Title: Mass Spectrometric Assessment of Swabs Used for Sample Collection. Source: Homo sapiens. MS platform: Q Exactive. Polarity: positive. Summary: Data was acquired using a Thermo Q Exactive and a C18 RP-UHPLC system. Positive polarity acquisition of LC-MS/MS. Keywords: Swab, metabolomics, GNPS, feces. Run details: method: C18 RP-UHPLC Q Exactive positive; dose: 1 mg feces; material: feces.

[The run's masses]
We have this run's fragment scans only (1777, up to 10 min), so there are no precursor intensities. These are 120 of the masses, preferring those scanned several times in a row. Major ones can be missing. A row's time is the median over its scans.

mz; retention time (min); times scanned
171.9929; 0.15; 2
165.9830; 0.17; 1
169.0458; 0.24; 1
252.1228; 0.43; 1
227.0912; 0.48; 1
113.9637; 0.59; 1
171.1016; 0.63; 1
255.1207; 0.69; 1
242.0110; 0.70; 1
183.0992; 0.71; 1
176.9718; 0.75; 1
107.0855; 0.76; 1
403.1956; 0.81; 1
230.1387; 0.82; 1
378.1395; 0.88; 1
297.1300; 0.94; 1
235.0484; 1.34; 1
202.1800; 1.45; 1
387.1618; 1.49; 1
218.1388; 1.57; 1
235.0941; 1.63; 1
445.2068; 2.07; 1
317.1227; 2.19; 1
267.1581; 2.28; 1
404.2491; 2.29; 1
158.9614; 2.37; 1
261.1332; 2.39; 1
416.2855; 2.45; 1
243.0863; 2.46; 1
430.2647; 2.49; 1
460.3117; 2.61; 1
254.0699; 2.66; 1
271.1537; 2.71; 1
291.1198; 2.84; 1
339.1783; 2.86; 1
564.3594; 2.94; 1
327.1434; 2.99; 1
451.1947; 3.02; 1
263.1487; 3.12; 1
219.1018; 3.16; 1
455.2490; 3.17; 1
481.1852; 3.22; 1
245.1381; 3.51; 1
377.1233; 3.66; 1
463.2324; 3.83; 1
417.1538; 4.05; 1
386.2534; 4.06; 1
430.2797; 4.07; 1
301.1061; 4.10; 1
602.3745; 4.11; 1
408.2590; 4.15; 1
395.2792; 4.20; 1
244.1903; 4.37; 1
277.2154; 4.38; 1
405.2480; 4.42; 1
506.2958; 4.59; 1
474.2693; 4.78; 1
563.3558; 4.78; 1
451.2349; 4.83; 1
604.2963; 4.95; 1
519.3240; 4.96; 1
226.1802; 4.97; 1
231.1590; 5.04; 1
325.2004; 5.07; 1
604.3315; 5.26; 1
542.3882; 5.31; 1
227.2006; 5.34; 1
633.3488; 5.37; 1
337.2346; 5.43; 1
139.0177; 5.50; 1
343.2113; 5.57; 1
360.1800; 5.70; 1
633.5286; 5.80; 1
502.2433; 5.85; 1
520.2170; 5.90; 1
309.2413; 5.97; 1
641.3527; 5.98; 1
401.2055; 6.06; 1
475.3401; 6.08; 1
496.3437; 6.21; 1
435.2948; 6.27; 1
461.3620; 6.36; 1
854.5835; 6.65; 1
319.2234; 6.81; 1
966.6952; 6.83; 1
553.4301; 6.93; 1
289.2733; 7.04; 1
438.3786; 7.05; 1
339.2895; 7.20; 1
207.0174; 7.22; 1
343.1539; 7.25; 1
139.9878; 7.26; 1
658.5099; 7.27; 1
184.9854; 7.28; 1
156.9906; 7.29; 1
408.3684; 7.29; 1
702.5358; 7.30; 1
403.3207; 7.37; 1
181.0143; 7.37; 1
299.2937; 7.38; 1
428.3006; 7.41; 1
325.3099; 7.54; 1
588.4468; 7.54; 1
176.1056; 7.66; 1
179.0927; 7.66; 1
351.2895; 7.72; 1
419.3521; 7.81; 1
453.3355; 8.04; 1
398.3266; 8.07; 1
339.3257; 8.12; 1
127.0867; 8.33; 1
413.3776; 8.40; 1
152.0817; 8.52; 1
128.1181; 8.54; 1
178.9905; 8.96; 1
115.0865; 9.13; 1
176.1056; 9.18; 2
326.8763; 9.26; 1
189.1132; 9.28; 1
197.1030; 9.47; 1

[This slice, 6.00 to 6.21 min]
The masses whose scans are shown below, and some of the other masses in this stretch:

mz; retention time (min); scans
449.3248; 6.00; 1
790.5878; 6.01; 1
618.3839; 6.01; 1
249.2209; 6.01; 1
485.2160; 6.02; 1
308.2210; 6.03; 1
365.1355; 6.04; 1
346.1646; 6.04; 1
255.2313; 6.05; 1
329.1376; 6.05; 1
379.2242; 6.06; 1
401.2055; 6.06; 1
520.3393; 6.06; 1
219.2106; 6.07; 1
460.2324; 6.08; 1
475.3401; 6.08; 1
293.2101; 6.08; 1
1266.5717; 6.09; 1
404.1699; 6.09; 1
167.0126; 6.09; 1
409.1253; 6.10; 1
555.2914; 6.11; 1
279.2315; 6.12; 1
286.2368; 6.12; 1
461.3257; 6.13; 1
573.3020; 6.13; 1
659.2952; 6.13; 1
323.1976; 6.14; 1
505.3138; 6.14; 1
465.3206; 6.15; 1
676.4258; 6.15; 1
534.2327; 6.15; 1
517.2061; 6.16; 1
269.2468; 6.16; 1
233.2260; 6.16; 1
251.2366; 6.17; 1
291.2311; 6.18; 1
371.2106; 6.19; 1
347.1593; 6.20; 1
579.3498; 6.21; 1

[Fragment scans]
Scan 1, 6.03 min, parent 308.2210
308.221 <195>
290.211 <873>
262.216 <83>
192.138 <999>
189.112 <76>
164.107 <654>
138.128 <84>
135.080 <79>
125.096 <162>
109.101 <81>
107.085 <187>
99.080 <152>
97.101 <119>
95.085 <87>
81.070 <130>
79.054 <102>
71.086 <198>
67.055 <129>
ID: C18H30NO3+; most likely C18H29NO3 as [M+H]+. No structure assigned. Confidence 0.94.
Assigned peaks:
67.055 C5H7+
71.086 C5H11+
79.054 C6H7+
81.070 C6H9+
95.085 C7H11+
97.101 C7H13+
99.080 C6H11O+
107.085 C8H11+
109.101 C8H13+ (loss of C10H17NO3)
125.096 C8H13O+ (loss of C10H17NO2)
135.080 C9H11O+ (loss of C9H19NO2)
138.128 C9H16N+ (loss of C9H14O3)
164.107 C10H14NO+ (loss of C8H16O2)
192.138 C12H18NO+ (loss of C6H12O2)
262.216 C17H28NO+ (loss of CH2O2)
290.211 C18H28NO2+ (loss of H2O)
308.221 C18H30NO3+ precursor

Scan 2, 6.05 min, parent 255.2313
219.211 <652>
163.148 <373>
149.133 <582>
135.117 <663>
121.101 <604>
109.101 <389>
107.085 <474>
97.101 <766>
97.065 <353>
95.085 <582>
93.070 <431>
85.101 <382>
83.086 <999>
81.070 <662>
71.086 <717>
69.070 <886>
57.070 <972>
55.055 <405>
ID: Ion formula C16H31O2+; adduct and structure open. Confidence 1.00.
Assigned peaks:
55.055 C4H7+
57.070 C4H9+ (loss of C12H22O2)
69.070 C5H9+ (loss of C11H22O2)
71.086 C5H11+ (loss of C11H20O2)
81.070 C6H9+ (loss of C10H22O2)
83.086 C6H11+ (loss of C10H20O2)
85.101 C6H13+ (loss of C10H18O2)
93.070 C7H9+
95.085 C7H11+ (loss of C9H20O2)
97.065 C6H9O+ (loss of C10H22O)
97.101 C7H13+ (loss of C9H18O2)
107.085 C8H11+
109.101 C8H13+ (loss of C8H18O2)
121.101 C9H13+
135.117 C10H15+
219.211 C16H27+ (loss of 2 H2O)

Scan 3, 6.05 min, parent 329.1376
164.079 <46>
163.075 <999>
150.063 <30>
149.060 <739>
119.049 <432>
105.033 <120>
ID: [M+H]+ of C19H20O5; best candidate, uncertain: 2-(2-benzoyloxyethoxy)ethyl 4-methylbenzoate, Cc1ccc(C(=O)OCCOCCOC(=O)c2ccccc2)cc1. Confidence 0.62. Class: Benzene and substituted derivatives.
Assigned peaks:
105.033 C7H5O+
119.049 C8H7O+
149.060 C9H9O2+ (loss of C10H12O3)
163.075 C10H11O2+ (loss of C9H10O3)
Possible structures for C19H20O5 [M+H]+ (probability):
2-(2-benzoyloxyethoxy)ethyl 4-methylbenzoate, Cc1ccc(C(=O)OCCOCCOC(=O)c2ccccc2)cc1 (0.62)
not listed (0.38)

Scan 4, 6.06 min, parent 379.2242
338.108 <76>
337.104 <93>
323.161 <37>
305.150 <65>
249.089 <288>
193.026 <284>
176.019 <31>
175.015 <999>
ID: Formula candidates: C18H36O6P+, score 0.20.

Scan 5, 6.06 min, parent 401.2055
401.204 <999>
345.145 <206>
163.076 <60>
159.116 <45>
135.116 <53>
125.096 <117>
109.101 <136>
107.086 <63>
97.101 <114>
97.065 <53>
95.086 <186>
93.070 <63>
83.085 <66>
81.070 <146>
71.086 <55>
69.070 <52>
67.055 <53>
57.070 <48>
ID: By mass alone: 159.116 C12H15+, 135.116 C10H15+, 109.101 C8H13+, 107.086 C8H11+, 97.101 C7H13+, 95.086 C7H11+, 93.070 C7H9+, 83.085 C6H11+, 81.070 C6H9+, 71.086 C5H11+, 69.070 C5H9+, 67.055 C5H7+, 57.070 C4H9+. Formula candidates: C22H29N2O5+, score 0.15.

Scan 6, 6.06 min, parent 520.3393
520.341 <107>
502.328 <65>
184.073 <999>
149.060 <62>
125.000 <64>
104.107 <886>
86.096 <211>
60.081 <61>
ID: Lipid: LPC 18:2 (C26H50NO7P, [M+H]+).
Assigned peaks:
60.081 C3H10N+
86.096 C5H12N+
104.107 C5H14NO+
125.000 C2H6O4P+
149.060 C9H9O2+
184.073 C5H15NO4P+
502.328 C26H49NO6P+ (loss of H2O)
520.341 C26H51NO7P+ precursor

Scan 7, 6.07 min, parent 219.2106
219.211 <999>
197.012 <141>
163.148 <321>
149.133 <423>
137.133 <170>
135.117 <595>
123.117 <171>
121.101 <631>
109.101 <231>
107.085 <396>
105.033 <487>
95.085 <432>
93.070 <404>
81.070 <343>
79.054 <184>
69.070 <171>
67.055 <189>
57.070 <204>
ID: Ion formula C16H27+; adduct and structure open. Confidence 1.00.
Assigned peaks:
57.070 C4H9+ (loss of C12H18)
67.055 C5H7+ (loss of C11H20)
69.070 C5H9+ (loss of C11H18)
79.054 C6H7+ (loss of C10H20)
81.070 C6H9+ (loss of C10H18)
93.070 C7H9+ (loss of C9H18)
95.085 C7H11+ (loss of C9H16)
107.085 C8H11+ (loss of C8H16)
109.101 C8H13+ (loss of C8H14)
121.101 C9H13+ (loss of C7H14)
123.117 C9H15+ (loss of C7H12)
135.117 C10H15+ (loss of C6H12)
137.133 C10H17+ (loss of C6H10)
149.133 C11H17+ (loss of C5H10)
163.148 C12H19+ (loss of C4H8)
219.211 C16H27+ precursor

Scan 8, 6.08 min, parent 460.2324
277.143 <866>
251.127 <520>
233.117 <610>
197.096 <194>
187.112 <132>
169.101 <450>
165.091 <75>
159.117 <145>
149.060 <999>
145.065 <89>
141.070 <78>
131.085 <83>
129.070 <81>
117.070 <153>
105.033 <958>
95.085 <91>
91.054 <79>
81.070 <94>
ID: C25H34NO7+; most likely C25H30O7 as [M+NH4]+. No structure assigned. Confidence 0.97.
Assigned peaks:
81.070 C6H9+
91.054 C7H7+
95.085 C7H11+
105.033 C7H5O+
117.070 C9H9+
129.070 C10H9+
131.085 C10H11+
141.070 C11H9+
145.065 C10H9O+
149.060 C9H9O2+
159.117 C12H15+
165.091 C10H13O2+
169.101 C13H13+
187.112 C13H15O+
197.096 C14H13O+
233.117 C14H17O3+
251.127 C14H19O4+
277.143 C16H21O4+ (loss of C9H13NO3)

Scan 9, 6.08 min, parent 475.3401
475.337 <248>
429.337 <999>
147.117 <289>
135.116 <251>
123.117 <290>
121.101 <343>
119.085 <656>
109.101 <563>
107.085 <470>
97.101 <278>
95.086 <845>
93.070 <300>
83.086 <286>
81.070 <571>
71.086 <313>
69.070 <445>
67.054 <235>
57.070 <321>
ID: Ion formula C29H47O5+; adduct and structure open. Confidence 0.99.
Assigned peaks:
57.070 C4H9+
67.054 C5H7+
69.070 C5H9+
71.086 C5H11+
81.070 C6H9+
83.086 C6H11+
93.070 C7H9+
95.086 C7H11+
97.101 C7H13+
107.085 C8H11+
109.101 C8H13+
119.085 C9H11+
121.101 C9H13+
123.117 C9H15+
135.116 C10H15+
147.117 C11H15+
429.337 C28H45O3+ (loss of CH2O2)
475.337 C29H47O5+ precursor

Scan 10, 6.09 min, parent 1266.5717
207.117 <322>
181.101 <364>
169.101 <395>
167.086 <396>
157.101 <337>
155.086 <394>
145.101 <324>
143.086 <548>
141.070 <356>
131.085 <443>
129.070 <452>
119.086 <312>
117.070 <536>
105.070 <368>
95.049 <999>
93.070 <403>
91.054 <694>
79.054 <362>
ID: By mass alone: 169.101 C13H13+, 157.101 C12H13+, 155.086 C12H11+, 145.101 C11H13+, 143.086 C11H11+, 141.070 C11H9+, 131.085 C10H11+, 129.070 C10H9+, 119.086 C9H11+, 117.070 C9H9+, 105.070 C8H9+, 93.070 C7H9+, 91.054 C7H7+, 79.054 C6H7+. Often a marker: 91.054 (benzyl or tropylium); isomers are possible.

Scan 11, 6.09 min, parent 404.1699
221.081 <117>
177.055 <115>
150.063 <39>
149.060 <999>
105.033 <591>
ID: C21H26NO7+; most likely C21H22O7 as [M+NH4]+. No structure assigned. Confidence 0.96.
Assigned peaks:
105.033 C7H5O+
149.060 C9H9O2+
177.055 C10H9O3+
221.081 C12H13O4+ (loss of C9H13NO3)
Possible structures for C21H22O7 [M+NH4]+ (probability):
O=C(OCCOCCOCCOC(=O)c1ccccc1)C(=O)c1ccccc1 (0.44)
CC(OC(=O)c1ccccc1)C(=O)OCCOCCOC(=O)c1ccccc1 (in silico) (0.08)
not listed (0.48)

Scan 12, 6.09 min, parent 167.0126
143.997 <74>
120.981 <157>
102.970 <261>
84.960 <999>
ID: Likely inorganic or metal-containing ion. Confidence 0.80.

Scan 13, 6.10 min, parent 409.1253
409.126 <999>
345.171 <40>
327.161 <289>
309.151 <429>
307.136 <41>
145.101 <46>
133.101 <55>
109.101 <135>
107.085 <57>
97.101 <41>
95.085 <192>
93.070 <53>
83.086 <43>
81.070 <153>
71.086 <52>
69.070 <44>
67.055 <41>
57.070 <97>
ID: Elutes with scan 11, and together they fit one molecule, C21H22O7, as [M+NH4]+ there and [M+Na]+ here. That would make the ion C21H22NaO7+.
Assigned peaks:
57.070 C4H9+
67.055 C5H7+
69.070 C5H9+
71.086 C5H11+
81.070 C6H9+
83.086 C6H11+
93.070 C7H9+
95.085 C7H11+
97.101 C7H13+
107.085 C8H11+
109.101 C8H13+
133.101 C10H13+
145.101 C11H13+
409.126 C21H22NaO7+ precursor

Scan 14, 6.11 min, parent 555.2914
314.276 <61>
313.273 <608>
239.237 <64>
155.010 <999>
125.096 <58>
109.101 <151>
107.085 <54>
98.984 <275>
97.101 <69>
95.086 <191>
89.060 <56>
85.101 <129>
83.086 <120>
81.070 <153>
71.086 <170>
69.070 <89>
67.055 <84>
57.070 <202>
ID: Probably LPI 16:0, C25H49O12P, as [M+H-H2O]+. Confidence 0.81.
Assigned peaks:
57.070 C4H9+
67.055 C5H7+
69.070 C5H9+
71.086 C5H11+
81.070 C6H9+
83.086 C6H11+
85.101 C6H13+
89.060 C4H9O2+
95.086 C7H11+
97.101 C7H13+
98.984 H4O4P+
107.085 C8H11+
109.101 C8H13+
125.096 C8H13O+
155.010 C3H8O5P+
239.237 C16H31O+
313.273 C19H37O3+

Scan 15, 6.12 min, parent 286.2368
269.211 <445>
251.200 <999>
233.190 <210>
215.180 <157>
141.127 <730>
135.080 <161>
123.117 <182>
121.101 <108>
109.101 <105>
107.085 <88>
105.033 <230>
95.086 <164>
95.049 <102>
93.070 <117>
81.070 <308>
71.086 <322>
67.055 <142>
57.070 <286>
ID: C16H32NO3+; most likely C16H28O3 as [M+NH4]+. No structure assigned. Confidence 0.99.
Assigned peaks:
57.070 C4H9+
67.055 C5H7+
71.086 C5H11+
81.070 C6H9+
93.070 C7H9+
95.049 C6H7O+
95.086 C7H11+ (loss of C9H21NO3)
105.033 C7H5O+
107.085 C8H11+
109.101 C8H13+ (loss of C8H19NO3)
121.101 C9H13+
123.117 C9H15+ (loss of C7H17NO3)
135.080 C9H11O+
141.127 C9H17O+ (loss of C7H15NO2)
215.180 C16H23+
233.190 C16H25O+ (loss of 2 H2O + NH3)
251.200 C16H27O2+ (loss of H2O + NH3)
269.211 C16H29O3+ (loss of NH3)

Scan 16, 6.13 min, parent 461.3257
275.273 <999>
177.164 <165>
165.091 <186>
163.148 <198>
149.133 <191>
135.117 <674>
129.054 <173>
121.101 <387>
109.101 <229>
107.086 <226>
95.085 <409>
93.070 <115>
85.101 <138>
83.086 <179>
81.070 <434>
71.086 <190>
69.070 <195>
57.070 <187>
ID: Formula candidates: C28H45O5+, score 0.87. Assuming C28H45O5+: assigned product ions: 275.273 C20H35+, 177.164 C13H21+, 165.091 C10H13O2+, 163.148 C12H19+, 149.133 C11H17+, 135.117 C10H15+, 129.054 C6H9O3+, 121.101 C9H13+, 109.101 C8H13+, 107.086 C8H11+, 95.085 C7H11+, 93.070 C7H9+, 85.101 C6H13+, 83.086 C6H11+, 81.070 C6H9+, 71.086 C5H11+, 69.070 C5H9+, 57.070 C4H9+.

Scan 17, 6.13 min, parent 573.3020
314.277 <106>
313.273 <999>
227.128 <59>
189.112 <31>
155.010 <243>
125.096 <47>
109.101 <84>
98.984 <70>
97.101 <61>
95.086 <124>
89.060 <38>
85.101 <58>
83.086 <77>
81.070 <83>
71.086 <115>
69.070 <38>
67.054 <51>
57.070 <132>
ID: Appears at about the same time as scan 14, and together they fit one molecule, C25H49O12P, as [M+H-H2O]+ there and [M+H]+ here. Probably LPI 16:0, C25H49O12P, as [M+H]+. Confidence 0.77.
Assigned peaks:
57.070 C4H9+
67.054 C5H7+
71.086 C5H11+
81.070 C6H9+
83.086 C6H11+
85.101 C6H13+
95.086 C7H11+
97.101 C7H13+
98.984 H4O4P+
109.101 C8H13+
125.096 C8H13O+
155.010 C3H8O5P+
227.128 C12H19O4+
313.273 C19H37O3+

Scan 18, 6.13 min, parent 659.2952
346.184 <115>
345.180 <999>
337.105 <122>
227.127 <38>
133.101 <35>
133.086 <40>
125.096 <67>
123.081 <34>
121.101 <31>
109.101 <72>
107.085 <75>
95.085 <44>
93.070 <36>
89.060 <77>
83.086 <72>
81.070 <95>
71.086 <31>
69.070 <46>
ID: By mass alone: 125.096 C8H13O+, 109.101 C8H13+, 107.085 C8H11+, 89.060 C4H9O2+, 83.086 C6H11+, 81.070 C6H9+.

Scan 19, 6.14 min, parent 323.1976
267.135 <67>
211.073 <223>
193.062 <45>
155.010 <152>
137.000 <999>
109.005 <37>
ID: [M+H]+ of C15H31O5P, probably butyl 3-dibutoxyphosphorylpropanoate, CCCCOC(=O)CCP(=O)(OCCCC)OCCCC. Confidence 0.73. Class: Organic phosphonic acids and derivatives.
Assigned peaks:
137.000 C3H6O4P+ (loss of C12H26O)
155.010 C3H8O5P+ (loss of C12H24)
193.062 C7H14O4P+ (loss of C8H18O)
211.073 C7H16O5P+ (loss of C8H16)
267.135 C11H24O5P+ (loss of C4H8)
Possible structures for C15H31O5P [M+H]+ (probability):
butyl 3-dibutoxyphosphorylpropanoate, CCCCOC(=O)CCP(=O)(OCCCC)OCCCC (0.73)
not listed (0.27)

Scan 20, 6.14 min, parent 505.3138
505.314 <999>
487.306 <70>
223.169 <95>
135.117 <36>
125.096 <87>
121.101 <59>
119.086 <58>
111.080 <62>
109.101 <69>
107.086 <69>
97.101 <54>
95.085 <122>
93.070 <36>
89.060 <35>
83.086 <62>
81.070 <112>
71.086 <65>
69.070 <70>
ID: C24H50KO8+; most likely C24H50O8 as [M+K]+. No structure assigned. This ion alone may not settle the call. Confidence 0.75.
Assigned peaks:
69.070 C5H9+
71.086 C5H11+
81.070 C6H9+
83.086 C6H11+
89.060 C4H9O2+
93.070 C7H9+
95.085 C7H11+
97.101 C7H13+
107.086 C8H11+
109.101 C8H13+
111.080 C7H11O+
119.086 C9H11+
121.101 C9H13+
125.096 C8H13O+
135.117 C10H15+
223.169 C14H23O2+
505.314 C24H50KO8+ precursor

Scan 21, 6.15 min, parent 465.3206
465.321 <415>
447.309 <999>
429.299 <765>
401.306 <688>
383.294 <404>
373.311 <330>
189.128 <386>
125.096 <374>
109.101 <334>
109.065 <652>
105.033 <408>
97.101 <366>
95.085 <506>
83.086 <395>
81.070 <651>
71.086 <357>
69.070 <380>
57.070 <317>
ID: Ion formula C27H45O6+; adduct and structure open. Confidence 0.96.
Assigned peaks:
57.070 C4H9+
69.070 C5H9+
71.086 C5H11+
81.070 C6H9+
83.086 C6H11+
95.085 C7H11+
97.101 C7H13+
105.033 C7H5O+
109.065 C7H9O+
109.101 C8H13+
125.096 C8H13O+
189.128 C13H17O+
373.311 C25H41O2+ (loss of C2H4O4)
383.294 C26H39O2+
401.306 C26H41O3+ (loss of CH2O2 + H2O)
429.299 C27H41O4+ (loss of 2 H2O)
447.309 C27H43O5+ (loss of H2O)
465.321 C27H45O6+ precursor

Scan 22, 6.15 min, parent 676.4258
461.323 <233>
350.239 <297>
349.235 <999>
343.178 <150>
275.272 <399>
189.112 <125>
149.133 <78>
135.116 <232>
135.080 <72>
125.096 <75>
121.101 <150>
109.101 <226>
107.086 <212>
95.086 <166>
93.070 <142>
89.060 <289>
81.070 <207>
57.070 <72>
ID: By mass alone: 149.133 C11H17+, 135.116 C10H15+, 125.096 C8H13O+, 121.101 C9H13+, 109.101 C8H13+, 107.086 C8H11+, 95.086 C7H11+, 93.070 C7H9+, 89.060 C4H9O2+, 81.070 C6H9+, 57.070 C4H9+. Often a marker: 89.060 (polyethylene glycol unit); isomers are possible.

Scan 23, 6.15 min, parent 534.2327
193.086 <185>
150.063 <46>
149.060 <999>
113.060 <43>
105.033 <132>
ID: C27H36NO10+; most likely C27H32O10 as [M+NH4]+. No structure assigned. Confidence 0.97.
Assigned peaks:
105.033 C7H5O+
113.060 C6H9O2+
149.060 C9H9O2+
193.086 C11H13O3+
Possible structures for C27H32O10 [M+NH4]+ (probability):
O=C(CCCC(=O)OCCOCCOC(=O)c1ccccc1)OCCOCCOC(=O)c1ccccc1 (in silico) (0.20)
not listed (0.80)

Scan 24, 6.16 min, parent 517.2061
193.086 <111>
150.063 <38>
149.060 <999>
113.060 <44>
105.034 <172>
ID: Appears at about the same time as scan 23, and the two masses fit one molecule, C27H32O10, as [M+NH4]+ there and [M+H]+ here. The ion is then C27H33O10+.
Assigned peaks:
105.034 C7H5O+
113.060 C6H9O2+
149.060 C9H9O2+
193.086 C11H13O3+

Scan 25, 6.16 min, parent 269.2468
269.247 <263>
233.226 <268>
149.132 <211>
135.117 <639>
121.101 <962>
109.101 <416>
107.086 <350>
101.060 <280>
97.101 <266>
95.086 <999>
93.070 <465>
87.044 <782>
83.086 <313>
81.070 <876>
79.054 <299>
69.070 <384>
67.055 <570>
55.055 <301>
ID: Ion formula C17H33O2+; adduct and structure open. Confidence 1.00.
Assigned peaks:
55.055 C4H7+
67.055 C5H7+
69.070 C5H9+
79.054 C6H7+
81.070 C6H9+ (loss of C11H24O2)
83.086 C6H11+ (loss of C11H22O2)
87.044 C4H7O2+ (loss of C13H26)
93.070 C7H9+
95.086 C7H11+ (loss of C10H22O2)
97.101 C7H13+ (loss of C10H20O2)
101.060 C5H9O2+ (loss of C12H24)
107.086 C8H11+
109.101 C8H13+ (loss of C9H20O2)
121.101 C9H13+
135.117 C10H15+
233.226 C17H29+ (loss of 2 H2O)
269.247 C17H33O2+ precursor

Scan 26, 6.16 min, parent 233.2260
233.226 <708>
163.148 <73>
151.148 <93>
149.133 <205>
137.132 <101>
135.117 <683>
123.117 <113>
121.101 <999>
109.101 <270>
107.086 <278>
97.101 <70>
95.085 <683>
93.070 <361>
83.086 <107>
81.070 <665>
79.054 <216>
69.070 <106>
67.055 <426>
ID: Ion formula C17H29+; adduct and structure open. Confidence 1.00.
Assigned peaks:
67.055 C5H7+ (loss of C12H22)
69.070 C5H9+ (loss of C12H20)
79.054 C6H7+ (loss of C11H22)
81.070 C6H9+ (loss of C11H20)
83.086 C6H11+ (loss of C11H18)
93.070 C7H9+ (loss of C10H20)
95.085 C7H11+ (loss of C10H18)
97.101 C7H13+ (loss of C10H16)
107.086 C8H11+ (loss of C9H18)
109.101 C8H13+ (loss of C9H16)
121.101 C9H13+ (loss of C8H16)
123.117 C9H15+ (loss of C8H14)
135.117 C10H15+ (loss of C7H14)
137.132 C10H17+ (loss of C7H12)
149.133 C11H17+ (loss of C6H12)
151.148 C11H19+ (loss of C6H10)
163.148 C12H19+ (loss of C5H10)
233.226 C17H29+ precursor

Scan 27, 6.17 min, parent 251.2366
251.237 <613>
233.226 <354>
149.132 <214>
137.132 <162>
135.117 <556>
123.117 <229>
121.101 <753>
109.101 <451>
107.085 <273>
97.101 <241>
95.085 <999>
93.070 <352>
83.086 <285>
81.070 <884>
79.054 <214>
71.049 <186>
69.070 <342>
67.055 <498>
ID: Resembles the [M+H-H2O]+ spectrum of FA 18:1 (m/z 265.2526); the precursor differs by -CH2. That gives C17H31O+.
Assigned peaks:
67.055 C5H7+ (loss of C12H24O)
69.070 C5H9+ (loss of C12H22O)
71.049 C4H7O+ (loss of C13H24)
79.054 C6H7+ (loss of C11H24O)
81.070 C6H9+ (loss of C11H22O)
83.086 C6H11+ (loss of C11H20O)
93.070 C7H9+ (loss of C10H22O)
95.085 C7H11+ (loss of C10H20O)
97.101 C7H13+ (loss of C10H18O)
107.085 C8H11+ (loss of C9H20O)
109.101 C8H13+ (loss of C9H18O)
121.101 C9H13+ (loss of C8H18O)
123.117 C9H15+ (loss of C8H16O)
135.117 C10H15+ (loss of C7H16O)
137.132 C10H17+ (loss of C7H14O)
149.132 C11H17+ (loss of C6H14O)
233.226 C17H29+ (loss of H2O)
251.237 C17H31O+ precursor

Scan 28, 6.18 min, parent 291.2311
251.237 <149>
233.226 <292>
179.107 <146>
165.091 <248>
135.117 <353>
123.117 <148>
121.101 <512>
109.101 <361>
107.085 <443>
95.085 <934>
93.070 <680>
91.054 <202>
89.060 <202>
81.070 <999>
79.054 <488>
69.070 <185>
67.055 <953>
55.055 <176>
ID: Ion formula probably C17H32NaO2+. This ion alone may not settle the call. Confidence 0.89.
Assigned peaks:
55.055 C4H7+
67.055 C5H7+
69.070 C5H9+
79.054 C6H7+
81.070 C6H9+
91.054 C7H7+
93.070 C7H9+
95.085 C7H11+ (loss of C10H21NaO2)
107.085 C8H11+
109.101 C8H13+ (loss of C9H19NaO2)
121.101 C9H13+
123.117 C9H15+ (loss of C8H17NaO2)
135.117 C10H15+
233.226 C17H29+
251.237 C17H31O+ (loss of HNaO)

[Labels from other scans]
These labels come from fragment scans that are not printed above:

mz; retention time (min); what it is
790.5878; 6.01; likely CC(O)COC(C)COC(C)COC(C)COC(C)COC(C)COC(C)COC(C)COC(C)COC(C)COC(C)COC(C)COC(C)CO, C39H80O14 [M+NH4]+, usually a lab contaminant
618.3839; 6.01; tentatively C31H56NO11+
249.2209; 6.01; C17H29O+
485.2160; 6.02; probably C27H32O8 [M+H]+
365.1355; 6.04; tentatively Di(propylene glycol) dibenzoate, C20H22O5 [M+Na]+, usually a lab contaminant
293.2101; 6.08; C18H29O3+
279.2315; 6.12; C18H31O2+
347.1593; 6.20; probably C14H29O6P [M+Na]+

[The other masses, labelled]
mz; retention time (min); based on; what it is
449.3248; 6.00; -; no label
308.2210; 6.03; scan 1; probably C18H29NO3 [M+H]+
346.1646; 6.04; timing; probably [M+NH4]+ of the molecule that gives 329.1376 (tentatively 2-(2-benzoyloxyethoxy)ethyl 4-methylbenzoate), usually a lab contaminant
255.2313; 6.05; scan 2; C16H31O2+
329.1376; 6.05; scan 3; tentatively 2-(2-benzoyloxyethoxy)ethyl 4-methylbenzoate, C19H20O5 [M+H]+, usually a lab contaminant
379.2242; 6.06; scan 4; no label
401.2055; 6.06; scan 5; no label
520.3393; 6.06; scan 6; LPC 18:2, C26H50NO7P [M+H]+
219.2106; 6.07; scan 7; C16H27+
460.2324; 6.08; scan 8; probably C25H30O7 [M+NH4]+
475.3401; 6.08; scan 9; C29H47O5+
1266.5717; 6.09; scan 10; no label
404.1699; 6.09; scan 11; probably C21H22O7 [M+NH4]+
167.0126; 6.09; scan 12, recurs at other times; probably an inorganic or metal-containing ion (perhaps background, or a peak's tail)
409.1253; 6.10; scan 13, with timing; probably [M+Na]+ of the molecule that gives 404.1699 (C21H22O7)
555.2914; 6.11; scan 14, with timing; probably [M+H-H2O]+ of the molecule that gives 573.3020 (likely LPI 16:0)
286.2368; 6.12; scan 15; probably C16H28O3 [M+NH4]+
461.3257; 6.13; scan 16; no label
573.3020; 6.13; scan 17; likely LPI 16:0, C25H49O12P [M+H]+
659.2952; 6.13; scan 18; no label
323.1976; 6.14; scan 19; likely butyl 3-dibutoxyphosphorylpropanoate, C15H31O5P [M+H]+, usually a lab contaminant
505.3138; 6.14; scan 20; probably C24H50O8 [M+K]+
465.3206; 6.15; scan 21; C27H45O6+
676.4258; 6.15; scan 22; no label
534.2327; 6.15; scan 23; probably C27H32O10 [M+NH4]+
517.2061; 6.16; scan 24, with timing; probably [M+H]+ of the molecule that gives 534.2327 (C27H32O10)
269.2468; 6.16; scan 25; C17H33O2+
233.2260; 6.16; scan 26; C17H29+
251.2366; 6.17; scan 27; C17H31O+
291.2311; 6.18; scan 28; tentatively C17H32NaO2+
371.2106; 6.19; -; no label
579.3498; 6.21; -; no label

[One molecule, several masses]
- At 6.05 min, 2 masses probably come from one molecule, tentatively 2-(2-benzoyloxyethoxy)ethyl 4-methylbenzoate (C19H20O5), usually a lab contaminant: 329.1376 [M+H]+ and 346.1646 [M+NH4]+.
- At 6.09 min, 2 masses probably come from one molecule, C21H22O7: 404.1699 [M+NH4]+ and 409.1253 [M+Na]+.
- At 6.13 min, 2 masses probably come from one molecule, likely LPI 16:0 (C25H49O12P): 573.3020 [M+H]+ and 555.2914 [M+H-H2O]+.
- At 6.15 min, 2 masses probably come from one molecule, C27H32O10: 534.2327 [M+NH4]+ and 517.2061 [M+H]+.